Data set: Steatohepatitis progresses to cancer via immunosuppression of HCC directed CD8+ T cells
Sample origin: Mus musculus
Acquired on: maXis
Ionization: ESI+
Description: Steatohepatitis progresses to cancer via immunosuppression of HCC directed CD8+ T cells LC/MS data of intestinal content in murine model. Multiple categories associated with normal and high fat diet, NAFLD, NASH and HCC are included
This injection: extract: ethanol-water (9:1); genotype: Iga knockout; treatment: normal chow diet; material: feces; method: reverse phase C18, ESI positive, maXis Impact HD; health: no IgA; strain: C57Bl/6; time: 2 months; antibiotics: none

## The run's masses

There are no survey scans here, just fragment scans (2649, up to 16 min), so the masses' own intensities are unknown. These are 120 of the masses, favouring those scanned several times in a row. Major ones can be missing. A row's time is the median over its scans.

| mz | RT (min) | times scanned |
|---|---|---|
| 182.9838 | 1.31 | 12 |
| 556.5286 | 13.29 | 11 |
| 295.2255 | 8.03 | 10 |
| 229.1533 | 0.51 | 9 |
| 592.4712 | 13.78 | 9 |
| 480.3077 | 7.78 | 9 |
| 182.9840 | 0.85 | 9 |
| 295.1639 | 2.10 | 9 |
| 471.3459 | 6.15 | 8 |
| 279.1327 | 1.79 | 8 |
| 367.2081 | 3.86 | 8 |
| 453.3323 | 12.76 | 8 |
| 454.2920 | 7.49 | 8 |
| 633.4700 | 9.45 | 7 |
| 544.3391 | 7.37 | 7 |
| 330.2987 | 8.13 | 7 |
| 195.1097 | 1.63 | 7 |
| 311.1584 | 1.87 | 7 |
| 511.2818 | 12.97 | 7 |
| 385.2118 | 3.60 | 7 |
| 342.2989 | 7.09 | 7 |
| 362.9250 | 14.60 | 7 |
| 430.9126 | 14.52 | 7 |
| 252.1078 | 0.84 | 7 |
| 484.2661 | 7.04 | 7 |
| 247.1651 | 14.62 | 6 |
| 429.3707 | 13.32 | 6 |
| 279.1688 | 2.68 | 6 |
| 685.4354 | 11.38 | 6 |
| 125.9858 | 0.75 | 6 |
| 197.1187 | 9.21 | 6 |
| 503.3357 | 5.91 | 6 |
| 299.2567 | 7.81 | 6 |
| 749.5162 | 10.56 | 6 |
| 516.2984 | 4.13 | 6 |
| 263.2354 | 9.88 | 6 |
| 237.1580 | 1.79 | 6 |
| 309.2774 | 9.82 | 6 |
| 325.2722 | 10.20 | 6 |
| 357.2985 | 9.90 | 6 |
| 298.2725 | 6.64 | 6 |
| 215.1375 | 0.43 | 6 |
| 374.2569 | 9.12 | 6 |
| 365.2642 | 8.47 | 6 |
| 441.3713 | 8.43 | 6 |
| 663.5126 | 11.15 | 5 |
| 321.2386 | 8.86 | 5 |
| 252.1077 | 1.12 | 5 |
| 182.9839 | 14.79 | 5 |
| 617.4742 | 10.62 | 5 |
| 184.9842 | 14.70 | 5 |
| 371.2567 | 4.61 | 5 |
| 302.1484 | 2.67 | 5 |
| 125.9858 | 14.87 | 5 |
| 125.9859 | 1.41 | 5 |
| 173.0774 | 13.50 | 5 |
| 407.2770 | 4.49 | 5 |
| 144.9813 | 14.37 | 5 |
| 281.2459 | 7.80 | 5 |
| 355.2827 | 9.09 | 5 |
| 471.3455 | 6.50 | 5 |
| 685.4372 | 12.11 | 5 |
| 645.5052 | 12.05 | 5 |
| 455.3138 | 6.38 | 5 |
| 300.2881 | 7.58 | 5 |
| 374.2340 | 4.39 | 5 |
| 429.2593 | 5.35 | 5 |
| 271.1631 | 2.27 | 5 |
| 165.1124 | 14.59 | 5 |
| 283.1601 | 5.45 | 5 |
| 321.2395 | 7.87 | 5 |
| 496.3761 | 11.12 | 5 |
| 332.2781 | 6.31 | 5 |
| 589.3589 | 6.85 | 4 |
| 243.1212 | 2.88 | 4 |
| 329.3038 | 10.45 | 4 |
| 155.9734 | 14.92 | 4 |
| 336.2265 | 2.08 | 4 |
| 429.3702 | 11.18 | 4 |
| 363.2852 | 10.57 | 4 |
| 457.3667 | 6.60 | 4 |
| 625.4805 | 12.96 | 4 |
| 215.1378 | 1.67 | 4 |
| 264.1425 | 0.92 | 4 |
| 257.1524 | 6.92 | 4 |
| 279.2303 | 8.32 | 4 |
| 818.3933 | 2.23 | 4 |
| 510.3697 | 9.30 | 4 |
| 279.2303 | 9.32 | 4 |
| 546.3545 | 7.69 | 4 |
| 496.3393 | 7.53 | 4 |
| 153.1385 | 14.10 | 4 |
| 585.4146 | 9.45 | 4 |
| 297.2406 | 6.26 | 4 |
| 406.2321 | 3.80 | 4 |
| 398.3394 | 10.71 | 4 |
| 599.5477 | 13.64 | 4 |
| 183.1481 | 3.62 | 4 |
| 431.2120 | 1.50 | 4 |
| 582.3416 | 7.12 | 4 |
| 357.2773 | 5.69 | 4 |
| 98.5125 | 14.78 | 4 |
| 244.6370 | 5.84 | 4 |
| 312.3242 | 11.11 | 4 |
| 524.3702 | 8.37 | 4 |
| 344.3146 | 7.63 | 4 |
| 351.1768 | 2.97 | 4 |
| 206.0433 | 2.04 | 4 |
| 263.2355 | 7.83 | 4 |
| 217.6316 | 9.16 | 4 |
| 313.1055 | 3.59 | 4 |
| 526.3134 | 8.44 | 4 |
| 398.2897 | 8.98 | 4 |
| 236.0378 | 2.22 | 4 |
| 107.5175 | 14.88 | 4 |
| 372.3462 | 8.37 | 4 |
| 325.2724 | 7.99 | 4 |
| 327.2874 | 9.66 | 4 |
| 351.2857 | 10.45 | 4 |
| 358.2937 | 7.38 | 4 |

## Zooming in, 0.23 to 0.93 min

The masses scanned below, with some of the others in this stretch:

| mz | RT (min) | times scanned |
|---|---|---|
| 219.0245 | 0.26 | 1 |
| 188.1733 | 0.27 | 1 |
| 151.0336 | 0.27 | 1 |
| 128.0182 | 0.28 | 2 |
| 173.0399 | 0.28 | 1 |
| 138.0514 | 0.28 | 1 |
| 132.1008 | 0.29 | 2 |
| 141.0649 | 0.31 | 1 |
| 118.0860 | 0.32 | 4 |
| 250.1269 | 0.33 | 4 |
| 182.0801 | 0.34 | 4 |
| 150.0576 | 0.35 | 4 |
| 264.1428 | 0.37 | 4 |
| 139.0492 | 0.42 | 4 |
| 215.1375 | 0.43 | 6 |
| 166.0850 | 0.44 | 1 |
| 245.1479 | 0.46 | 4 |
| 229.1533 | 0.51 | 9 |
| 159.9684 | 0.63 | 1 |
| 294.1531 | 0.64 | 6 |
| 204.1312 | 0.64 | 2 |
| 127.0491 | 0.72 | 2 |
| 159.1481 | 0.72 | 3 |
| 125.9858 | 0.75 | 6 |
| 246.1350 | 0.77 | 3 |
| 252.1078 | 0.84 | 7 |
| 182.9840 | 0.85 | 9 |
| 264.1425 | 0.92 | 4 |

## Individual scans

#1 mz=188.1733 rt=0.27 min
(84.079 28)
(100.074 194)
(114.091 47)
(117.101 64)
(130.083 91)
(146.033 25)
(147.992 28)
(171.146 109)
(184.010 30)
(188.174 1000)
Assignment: C9H22N3O+; most likely C9H21N3O as [M+H]+. No structure assigned.

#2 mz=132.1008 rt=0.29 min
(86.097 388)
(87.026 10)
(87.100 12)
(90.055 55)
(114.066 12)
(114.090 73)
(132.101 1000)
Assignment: C6H14NO2+; most likely C6H13NO2 as [M+H]+. No structure assigned. Class: Carboxylic acids and derivatives.
Annotated peaks:
- 86.097: C5H12N+ (loss of CH2O2)
- 90.055: C3H8NO2+ (loss of C3H6)
- 114.090: C6H12NO+ (loss of H2O)
- 132.101: C6H14NO2+ precursor
Structure candidates for C6H13NO2 [M+H]+, most likely first:
- Leucine, CC(C)CC(N)C(=O)O: 27%
- Isoleucine, CCC(C)C(N)C(=O)O: 6%
- something else: 67%

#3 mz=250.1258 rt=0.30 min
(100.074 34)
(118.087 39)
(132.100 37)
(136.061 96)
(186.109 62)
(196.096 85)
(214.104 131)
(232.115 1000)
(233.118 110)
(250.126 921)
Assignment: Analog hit: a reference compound | CCNC(C=O)C(O)C(O)C(O)CO | [M+H]+ | delta +42.0106 | +C2H2O. That gives C10H19NO6 ([M+H]+). The link is tentative.
Annotated peaks:
- 100.074: C5H10NO+
- 196.096: C10H14NO3+ (loss of 3 H2O)
- 214.104: C10H16NO4+ (loss of 2 H2O)
- 232.115: C10H18NO5+ (loss of H2O)
- 250.126: C10H20NO6+ precursor

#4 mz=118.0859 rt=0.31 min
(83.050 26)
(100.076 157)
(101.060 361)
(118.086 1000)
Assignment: Ion formula C5H12NO2+; adduct and structure open.
Annotated peaks:
- 100.076: C5H10NO+ (loss of H2O)
- 101.060: C5H9O2+ (loss of NH3)
- 118.086: C5H12NO2+ precursor

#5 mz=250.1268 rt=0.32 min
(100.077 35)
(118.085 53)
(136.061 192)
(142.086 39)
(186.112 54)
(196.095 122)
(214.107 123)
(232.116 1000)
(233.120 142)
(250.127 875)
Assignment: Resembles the [M+H]+ spectrum of a known compound (CC(CO)NC(C=O)C(O)C(O)C(O)CO, m/z 238.1285); the precursor differs by +C. Ion C10H20NO6+, neutral C10H19NO6. The link is tentative.
Annotated peaks:
- 118.085: C5H12NO2+
- 142.086: C7H12NO2+
- 186.112: C9H16NO3+ (loss of CH2O2 + H2O)
- 196.095: C10H14NO3+ (loss of 3 H2O)
- 214.107: C10H16NO4+ (loss of 2 H2O)
- 232.116: C10H18NO5+ (loss of H2O)
- 250.127: C10H20NO6+ precursor

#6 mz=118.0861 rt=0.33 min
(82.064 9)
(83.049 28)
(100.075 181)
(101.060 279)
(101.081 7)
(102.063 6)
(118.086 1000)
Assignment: Ion formula C5H12NO2+; adduct and structure open.
Annotated peaks:
- 83.049: C5H7O+ (loss of H2O + NH3)
- 100.075: C5H10NO+ (loss of H2O)
- 101.060: C5H9O2+ (loss of NH3)
- 118.086: C5H12NO2+ precursor

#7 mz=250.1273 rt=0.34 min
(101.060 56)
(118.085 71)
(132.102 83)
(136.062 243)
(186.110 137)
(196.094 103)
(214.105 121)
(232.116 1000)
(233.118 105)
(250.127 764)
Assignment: C10H20NO6+; most likely C10H19NO6 as [M+H]+. No structure assigned.
Annotated peaks:
- 101.060: C5H9O2+
- 118.085: C5H12NO2+
- 132.102: C6H14NO2+
- 186.110: C9H16NO3+ (loss of CH2O2 + H2O)
- 214.105: C10H16NO4+ (loss of 2 H2O)
- 232.116: C10H18NO5+ (loss of H2O)
- 250.127: C10H20NO6+ precursor
Structure candidates for C10H19NO6 [M+H]+, most likely first:
- O=C(O)CCCCNCC(=O)C(O)C(O)CO (in silico): 13%
- O=C(O)CCCCNCC1(O)OCC(O)C1O: 5%
- something else: 82%

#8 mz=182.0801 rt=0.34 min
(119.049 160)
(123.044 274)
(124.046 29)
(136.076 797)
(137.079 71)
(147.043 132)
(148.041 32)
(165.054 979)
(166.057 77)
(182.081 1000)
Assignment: [M+H]+ of Tyrosine (C9H11NO3); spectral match. NC(Cc1ccc(O)cc1)C(=O)O. Class: Carboxylic acids and derivatives.
Annotated peaks:
- 119.049: C8H7O+ (loss of CH5NO2)
- 123.044: C7H7O2+ (loss of C2H5NO)
- 136.076: C8H10NO+ (loss of CH2O2)
- 147.043: C9H7O2+ (loss of H2O + NH3)
- 165.054: C9H9O3+ (loss of NH3)
- 182.081: C9H12NO3+ precursor

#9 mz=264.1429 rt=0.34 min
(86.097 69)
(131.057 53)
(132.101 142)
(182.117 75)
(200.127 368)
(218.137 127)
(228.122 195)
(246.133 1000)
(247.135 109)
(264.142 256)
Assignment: C11H22NO6+; most likely C11H21NO6 as [M+H]+. No structure assigned. Class: Carboxylic acids and derivatives.
Annotated peaks:
- 86.097: C5H12N+
- 132.101: C6H14NO2+
- 182.117: C10H16NO2+
- 200.127: C10H18NO3+ (loss of CH2O2 + H2O)
- 218.137: C10H20NO4+ (loss of CH2O2)
- 228.122: C11H18NO4+ (loss of 2 H2O)
- 246.133: C11H20NO5+ (loss of H2O)
- 264.142: C11H22NO6+ precursor
Structure candidates for C11H21NO6 [M+H]+, most likely first:
- CC(C)CC(NCC(=O)C(O)C(O)CO)C(=O)O: 19%
- CC(C)CC(NCC1(O)OCC(O)C1O)C(=O)O (in silico): 11%
- CCC(C)C(NCC(=O)C(O)C(O)CO)C(=O)O: 4%
- something else: 66%

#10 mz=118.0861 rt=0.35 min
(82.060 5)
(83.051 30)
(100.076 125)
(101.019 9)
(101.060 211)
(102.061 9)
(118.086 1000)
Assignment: Ion formula C5H12NO2+; adduct and structure open.
Annotated peaks:
- 100.076: C5H10NO+ (loss of H2O)
- 101.060: C5H9O2+ (loss of NH3)
- 118.086: C5H12NO2+ precursor

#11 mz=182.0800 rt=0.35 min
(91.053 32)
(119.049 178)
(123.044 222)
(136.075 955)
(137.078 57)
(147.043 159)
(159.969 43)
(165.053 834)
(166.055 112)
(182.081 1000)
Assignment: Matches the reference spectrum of Tyrosine. Formula C9H11NO3, ion [M+H]+, structure NC(Cc1ccc(O)cc1)C(=O)O. (Organic acids and derivatives / Carboxylic acids and derivatives).
Annotated peaks:
- 119.049: C8H7O+ (loss of CH5NO2)
- 123.044: C7H7O2+ (loss of C2H5NO)
- 136.075: C8H10NO+ (loss of CH2O2)
- 147.043: C9H7O2+ (loss of H2O + NH3)
- 165.053: C9H9O3+ (loss of NH3)
- 182.081: C9H12NO3+ precursor

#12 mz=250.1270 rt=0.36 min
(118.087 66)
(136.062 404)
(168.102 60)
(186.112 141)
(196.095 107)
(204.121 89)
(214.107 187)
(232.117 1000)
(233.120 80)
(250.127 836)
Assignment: C10H20NO6+; most likely C10H19NO6 as [M+H]+. No structure assigned.
Annotated peaks:
- 118.087: C5H12NO2+
- 168.102: C9H14NO2+
- 186.112: C9H16NO3+ (loss of CH2O2 + H2O)
- 196.095: C10H14NO3+ (loss of 3 H2O)
- 204.121: C9H18NO4+ (loss of CH2O2)
- 214.107: C10H16NO4+ (loss of 2 H2O)
- 232.117: C10H18NO5+ (loss of H2O)
- 250.127: C10H20NO6+ precursor
Structure candidates for C10H19NO6 [M+H]+, most likely first:
- CC(C)C(NCC(=O)C(O)C(O)CO)C(=O)O: 23%
- O=C(O)C1CCCN1CC(O)C(O)C(O)CO: 9%
- Conagenin, CC(O)C(C)C(O)C(=O)NC(C)(CO)C(=O)O: 4%
- something else: 64%

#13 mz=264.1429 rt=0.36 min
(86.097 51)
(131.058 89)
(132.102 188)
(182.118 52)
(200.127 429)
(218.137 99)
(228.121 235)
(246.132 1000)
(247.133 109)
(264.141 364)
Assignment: C11H22NO6+; most likely C11H21NO6 as [M+H]+. No structure assigned. Class: Carboxylic acids and derivatives.
Annotated peaks:
- 86.097: C5H12N+
- 132.102: C6H14NO2+
- 182.118: C10H16NO2+
- 200.127: C10H18NO3+ (loss of CH2O2 + H2O)
- 218.137: C10H20NO4+ (loss of CH2O2)
- 228.121: C11H18NO4+ (loss of 2 H2O)
- 246.132: C11H20NO5+ (loss of H2O)
- 264.141: C11H22NO6+ precursor
Structure candidates for C11H21NO6 [M+H]+, most likely first:
- CC(C)CC(NCC(=O)C(O)C(O)CO)C(=O)O: 19%
- CC(C)CC(NCC1(O)OCC(O)C1O)C(=O)O (in silico): 11%
- CCC(C)C(NCC(=O)C(O)C(O)CO)C(=O)O: 4%
- something else: 66%

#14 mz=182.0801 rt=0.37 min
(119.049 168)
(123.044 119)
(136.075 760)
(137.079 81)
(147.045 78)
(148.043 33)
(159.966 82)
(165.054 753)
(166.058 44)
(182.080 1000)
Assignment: C9H11NO3, seen as [M+H]+. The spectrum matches Tyrosine, c1(CC(N)C(=O)O)ccc(O)cc1 (MSI level 2). Belongs to Organic acids and derivatives / Carboxylic acids and derivatives.
Annotated peaks:
- 119.049: C8H7O+ (loss of CH5NO2)
- 123.044: C7H7O2+ (loss of C2H5NO)
- 136.075: C8H10NO+ (loss of CH2O2)
- 147.045: C9H7O2+ (loss of H2O + NH3)
- 165.054: C9H9O3+ (loss of NH3)
- 182.080: C9H12NO3+ precursor

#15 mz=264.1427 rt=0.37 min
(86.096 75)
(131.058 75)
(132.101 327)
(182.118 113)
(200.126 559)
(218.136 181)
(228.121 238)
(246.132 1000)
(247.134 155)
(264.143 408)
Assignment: C11H22NO6+; most likely C11H21NO6 as [M+H]+. No structure assigned. Class: Carboxylic acids and derivatives.
Annotated peaks:
- 86.096: C5H12N+
- 132.101: C6H14NO2+
- 182.118: C10H16NO2+
- 200.126: C10H18NO3+ (loss of CH2O2 + H2O)
- 218.136: C10H20NO4+ (loss of CH2O2)
- 228.121: C11H18NO4+ (loss of 2 H2O)
- 246.132: C11H20NO5+ (loss of H2O)
- 264.143: C11H22NO6+ precursor
Structure candidates for C11H21NO6 [M+H]+, most likely first:
- CC(C)CC(NCC(=O)C(O)C(O)CO)C(=O)O: 19%
- CC(C)CC(NCC1(O)OCC(O)C1O)C(=O)O (in silico): 11%
- CCC(C)C(NCC(=O)C(O)C(O)CO)C(=O)O: 4%
- something else: 66%

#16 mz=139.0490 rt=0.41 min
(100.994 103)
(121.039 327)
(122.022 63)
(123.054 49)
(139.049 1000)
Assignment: C6H7N2O2+; most likely C6H6N2O2 as [M+H]+. No structure assigned.
Annotated peaks:
- 121.039: C6H5N2O+ (loss of H2O)
- 122.022: C6H4NO2+ (loss of NH3)
- 139.049: C6H7N2O2+ precursor
Structure candidates for C6H6N2O2 [M+H]+, most likely first:
- 6-aminonicotinic acid, Nc1ccc(C(=O)O)cn1: 34%
- Nicoxamat, O=C(NO)c1cccnc1: 13%
- N=c1c(=N)c(=CO)c1=CO: 10%
- something else: 43%

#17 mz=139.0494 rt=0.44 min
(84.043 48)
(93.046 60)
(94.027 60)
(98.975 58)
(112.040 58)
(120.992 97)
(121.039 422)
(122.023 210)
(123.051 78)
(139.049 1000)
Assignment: C6H7N2O2+; most likely C6H6N2O2 as [M+H]+. No structure assigned.
Annotated peaks:
- 84.043: C4H6NO+ (loss of C2HNO)
- 94.027: C5H4NO+ (loss of CH3NO)
- 112.040: C5H6NO2+ (loss of HCN)
- 121.039: C6H5N2O+ (loss of H2O)
- 122.023: C6H4NO2+ (loss of NH3)
- 139.049: C6H7N2O2+ precursor
Structure candidates for C6H6N2O2 [M+H]+, most likely first:
- 6-aminonicotinic acid, Nc1ccc(C(=O)O)cn1: 33%
- Urocanic acid, O=C(O)C=Cc1cnc[nH]1: 3%
- 2-aminonicotinic acid, Nc1ncccc1C(=O)O: 3%
- something else: 61%

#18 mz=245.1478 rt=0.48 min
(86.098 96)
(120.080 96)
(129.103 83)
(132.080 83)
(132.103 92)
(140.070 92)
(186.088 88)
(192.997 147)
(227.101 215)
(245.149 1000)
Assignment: Fragments with one fitting formula: 132.103 C6H14NO2+.

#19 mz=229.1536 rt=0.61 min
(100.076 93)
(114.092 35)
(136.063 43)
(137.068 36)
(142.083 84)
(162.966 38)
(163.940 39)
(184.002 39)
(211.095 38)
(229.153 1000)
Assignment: Tentative composition C11H21N2O3+. This ion alone may not settle the call.

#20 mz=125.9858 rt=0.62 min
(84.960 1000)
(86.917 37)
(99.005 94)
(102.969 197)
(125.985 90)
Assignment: Tentative composition C3H6Cl2N+. A better scan would help confirm this.
Annotated peaks:
- 84.960: CH3Cl2+ (loss of C2H3N)
- 125.985: C3H6Cl2N+ precursor

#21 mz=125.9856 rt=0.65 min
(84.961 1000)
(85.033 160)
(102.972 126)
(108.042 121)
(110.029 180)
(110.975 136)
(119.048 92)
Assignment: Reads as inorganic or metal-containing ion.

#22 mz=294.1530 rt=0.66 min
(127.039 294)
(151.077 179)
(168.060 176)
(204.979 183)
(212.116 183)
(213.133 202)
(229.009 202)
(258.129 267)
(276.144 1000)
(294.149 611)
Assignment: Mass differences fit H2O to 276.144.

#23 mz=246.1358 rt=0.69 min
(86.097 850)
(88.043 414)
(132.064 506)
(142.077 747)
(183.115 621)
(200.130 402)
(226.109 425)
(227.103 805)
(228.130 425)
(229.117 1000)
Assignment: Mass differences fit CH2O2 to 200.130. Fragments with one fitting formula: 86.097 C5H12N+. Possible markers: 86.097 (leucine or isoleucine immonium).

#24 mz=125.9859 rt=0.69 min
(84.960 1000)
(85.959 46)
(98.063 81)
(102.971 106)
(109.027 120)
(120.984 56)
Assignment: Probably not a sample metabolite as such: calcium adduct ion, CaC3H4NO2+.

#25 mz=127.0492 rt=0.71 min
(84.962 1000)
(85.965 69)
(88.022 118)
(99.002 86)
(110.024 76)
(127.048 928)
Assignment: Ion formula C5H7N2O2+; adduct and structure open. A better scan would help confirm this. Much of the strong signal is not assigned to this ion.

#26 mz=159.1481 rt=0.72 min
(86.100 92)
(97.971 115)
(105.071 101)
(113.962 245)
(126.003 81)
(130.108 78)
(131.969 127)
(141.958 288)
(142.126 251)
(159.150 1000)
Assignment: Ion formula C8H19N2O+; adduct and structure open. A better scan would help confirm this. Much of the strong signal is not assigned to this ion.

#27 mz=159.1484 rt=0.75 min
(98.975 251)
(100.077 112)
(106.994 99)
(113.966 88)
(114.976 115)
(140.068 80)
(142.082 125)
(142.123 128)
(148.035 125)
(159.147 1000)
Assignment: Tentative composition C8H19N2O+.

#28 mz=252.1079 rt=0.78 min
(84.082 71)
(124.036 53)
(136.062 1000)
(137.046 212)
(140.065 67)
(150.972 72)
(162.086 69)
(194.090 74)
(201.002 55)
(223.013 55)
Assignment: Tentative composition C10H14N5O3+.
Annotated peaks:
- 137.046: C5H5N4O+
- 194.090: C9H12N3O2+ (loss of CH2N2O)
Structure candidates for C10H13N5O3 [M+H]+, most likely first:
- cordycepin, Nc1ncnc2c1ncn2C1OC(CO)CC1O: 26%
- something else: 74%

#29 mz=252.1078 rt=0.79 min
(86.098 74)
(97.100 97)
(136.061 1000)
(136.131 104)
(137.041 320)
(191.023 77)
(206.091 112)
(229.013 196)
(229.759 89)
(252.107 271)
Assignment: C10H14N5O3+; most likely C10H13N5O3 as [M+H]+. No structure assigned. Class: Imidazopyrimidines.
Annotated peaks:
- 97.100: C7H13+
- 136.061: C5H6N5+
- 252.107: C10H14N5O3+ precursor
Structure candidates for C10H13N5O3 [M+H]+, most likely first:
- cordycepin, Nc1ncnc2c1ncn2C1OC(CO)CC1O: 8%
- 5'-deoxyadenosine, CC1OC(n2cnc3c(N)ncnc32)C(O)C1O: 5%
- Oxetanocin A, Nc1ncnc2c1ncn2C1OC(CO)C1CO: 5%
- Deoxyadenosine, Nc1ncnc2c1ncn2C1CC(O)C(CO)O1: 3%
- something else: 79%

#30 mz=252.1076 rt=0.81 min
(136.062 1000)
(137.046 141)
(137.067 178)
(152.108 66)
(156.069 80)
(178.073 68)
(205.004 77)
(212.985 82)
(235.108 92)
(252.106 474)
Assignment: C10H14N5O3+; most likely C10H13N5O3 as [M+H]+. No structure assigned.
Annotated peaks:
- 136.062: C5H6N5+
- 252.106: C10H14N5O3+ precursor
Structure candidates for C10H13N5O3 [M+H]+, most likely first:
- cordycepin, Nc1ncnc2c1ncn2C1OC(CO)CC1O: 26%
- something else: 74%

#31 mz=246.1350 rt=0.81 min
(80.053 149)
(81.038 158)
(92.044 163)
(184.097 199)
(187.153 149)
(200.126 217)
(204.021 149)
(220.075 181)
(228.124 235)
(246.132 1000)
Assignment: Tentative composition C11H20NO5+. A better scan would help confirm this.

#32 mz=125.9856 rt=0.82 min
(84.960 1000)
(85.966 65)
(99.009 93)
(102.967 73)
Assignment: Reads as inorganic or metal-containing ion.

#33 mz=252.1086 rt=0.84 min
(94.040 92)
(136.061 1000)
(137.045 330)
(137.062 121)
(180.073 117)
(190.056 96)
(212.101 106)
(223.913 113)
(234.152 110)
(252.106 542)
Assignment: C10H14N5O3+; most likely C10H13N5O3 as [M+H]+. No structure assigned. Class: Imidazopyrimidines.
Annotated peaks:
- 94.040: C4H4N3+
- 136.061: C5H6N5+
- 137.045: C5H5N4O+
- 212.101: C9H14N3O3+ (loss of CN2)
- 252.106: C10H14N5O3+ precursor
Structure candidates for C10H13N5O3 [M+H]+, most likely first:
- cordycepin, Nc1ncnc2c1ncn2C1OC(CO)CC1O: 7%
- 5'-deoxyadenosine, CC1OC(n2cnc3c(N)ncnc32)C(O)C1O: 6%
- Oxetanocin A, Nc1ncnc2c1ncn2C1OC(CO)C1CO: 5%
- something else: 82%

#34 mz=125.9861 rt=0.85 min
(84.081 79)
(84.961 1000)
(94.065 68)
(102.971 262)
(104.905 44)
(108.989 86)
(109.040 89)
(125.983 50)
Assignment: Tentative composition C3H6Cl2N+. A better scan would help confirm this.
Annotated peaks:
- 84.961: CH3Cl2+ (loss of C2H3N)

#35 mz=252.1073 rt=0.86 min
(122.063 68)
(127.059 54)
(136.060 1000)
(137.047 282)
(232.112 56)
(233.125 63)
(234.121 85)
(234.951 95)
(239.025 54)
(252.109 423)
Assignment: C10H14N5O3+; most likely C10H13N5O3 as [M+H]+. No structure assigned. A better scan would help confirm this.
Annotated peaks:
- 127.059: C4H7N4O+
- 136.060: C5H6N5+
- 252.109: C10H14N5O3+ precursor
Structure candidates for C10H13N5O3 [M+H]+, most likely first:
- cordycepin, Nc1ncnc2c1ncn2C1OC(CO)CC1O: 23%
- something else: 77%

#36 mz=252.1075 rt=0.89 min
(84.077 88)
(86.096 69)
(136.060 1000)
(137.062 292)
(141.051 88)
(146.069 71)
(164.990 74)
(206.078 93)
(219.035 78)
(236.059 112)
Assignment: C10H14N5O3+; most likely C10H13N5O3 as [M+H]+. No structure assigned. A better scan would help confirm this.
Annotated peaks:
- 136.060: C5H6N5+
- 146.069: C8H8N3+
Structure candidates for C10H13N5O3 [M+H]+, most likely first:
- cordycepin, Nc1ncnc2c1ncn2C1OC(CO)CC1O: 9%
- Oxetanocin A, Nc1ncnc2c1ncn2C1OC(CO)C1CO: 3%
- something else: 88%

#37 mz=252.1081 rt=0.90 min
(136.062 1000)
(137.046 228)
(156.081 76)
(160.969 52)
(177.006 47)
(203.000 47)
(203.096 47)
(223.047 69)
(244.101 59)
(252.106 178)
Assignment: C10H14N5O3+; most likely C10H13N5O3 as [M+H]+. No structure assigned.
Annotated peaks:
- 136.062: C5H6N5+
- 137.046: C5H5N4O+
- 252.106: C10H14N5O3+ precursor
Structure candidates for C10H13N5O3 [M+H]+, most likely first:
- cordycepin, Nc1ncnc2c1ncn2C1OC(CO)CC1O: 10%
- Deoxyadenosine, Nc1ncnc2c1ncn2C1CC(O)C(CO)O1: 3%
- 5'-deoxyadenosine, CC1OC(n2cnc3c(N)ncnc32)C(O)C1O: 3%
- something else: 84%

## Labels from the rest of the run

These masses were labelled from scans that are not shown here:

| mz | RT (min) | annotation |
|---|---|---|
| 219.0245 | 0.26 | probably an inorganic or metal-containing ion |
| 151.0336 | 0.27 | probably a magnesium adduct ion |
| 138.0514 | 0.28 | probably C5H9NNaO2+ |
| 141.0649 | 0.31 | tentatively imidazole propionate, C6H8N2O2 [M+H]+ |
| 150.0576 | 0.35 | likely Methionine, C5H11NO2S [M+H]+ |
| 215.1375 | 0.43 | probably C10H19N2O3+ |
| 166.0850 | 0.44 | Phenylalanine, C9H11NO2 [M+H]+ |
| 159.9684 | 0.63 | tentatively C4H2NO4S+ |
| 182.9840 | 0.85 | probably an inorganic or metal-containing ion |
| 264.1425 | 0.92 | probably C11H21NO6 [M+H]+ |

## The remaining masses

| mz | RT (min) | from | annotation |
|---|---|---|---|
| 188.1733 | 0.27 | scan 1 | probably C9H21N3O [M+H]+ |
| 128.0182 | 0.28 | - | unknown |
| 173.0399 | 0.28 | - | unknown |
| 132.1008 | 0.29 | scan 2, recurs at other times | probably C6H13NO2 [M+H]+ (perhaps background, or a peak's tail) |
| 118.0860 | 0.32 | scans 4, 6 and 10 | C5H12NO2+ |
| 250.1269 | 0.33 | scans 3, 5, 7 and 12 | probably C10H19NO6 [M+H]+ |
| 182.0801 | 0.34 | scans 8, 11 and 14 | putatively Tyrosine, C9H11NO3 [M+H]+ |
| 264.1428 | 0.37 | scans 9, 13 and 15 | probably C11H21NO6 [M+H]+ |
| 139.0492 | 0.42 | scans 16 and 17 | probably C6H6N2O2 [M+H]+ |
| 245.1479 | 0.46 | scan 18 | unknown |
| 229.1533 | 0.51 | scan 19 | tentatively C11H21N2O3+ |
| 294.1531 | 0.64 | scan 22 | unknown |
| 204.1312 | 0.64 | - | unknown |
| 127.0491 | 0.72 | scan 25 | probably C5H7N2O2+ (the spectrum may be mixed) |
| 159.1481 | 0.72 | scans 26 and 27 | probably C8H19N2O+ (the spectrum may be mixed) |
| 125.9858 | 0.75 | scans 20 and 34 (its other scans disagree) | tentatively C3H6Cl2N+ |
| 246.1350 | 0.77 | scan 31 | tentatively C11H20NO5+ |
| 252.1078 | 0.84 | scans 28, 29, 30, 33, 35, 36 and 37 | probably C10H13N5O3 [M+H]+ |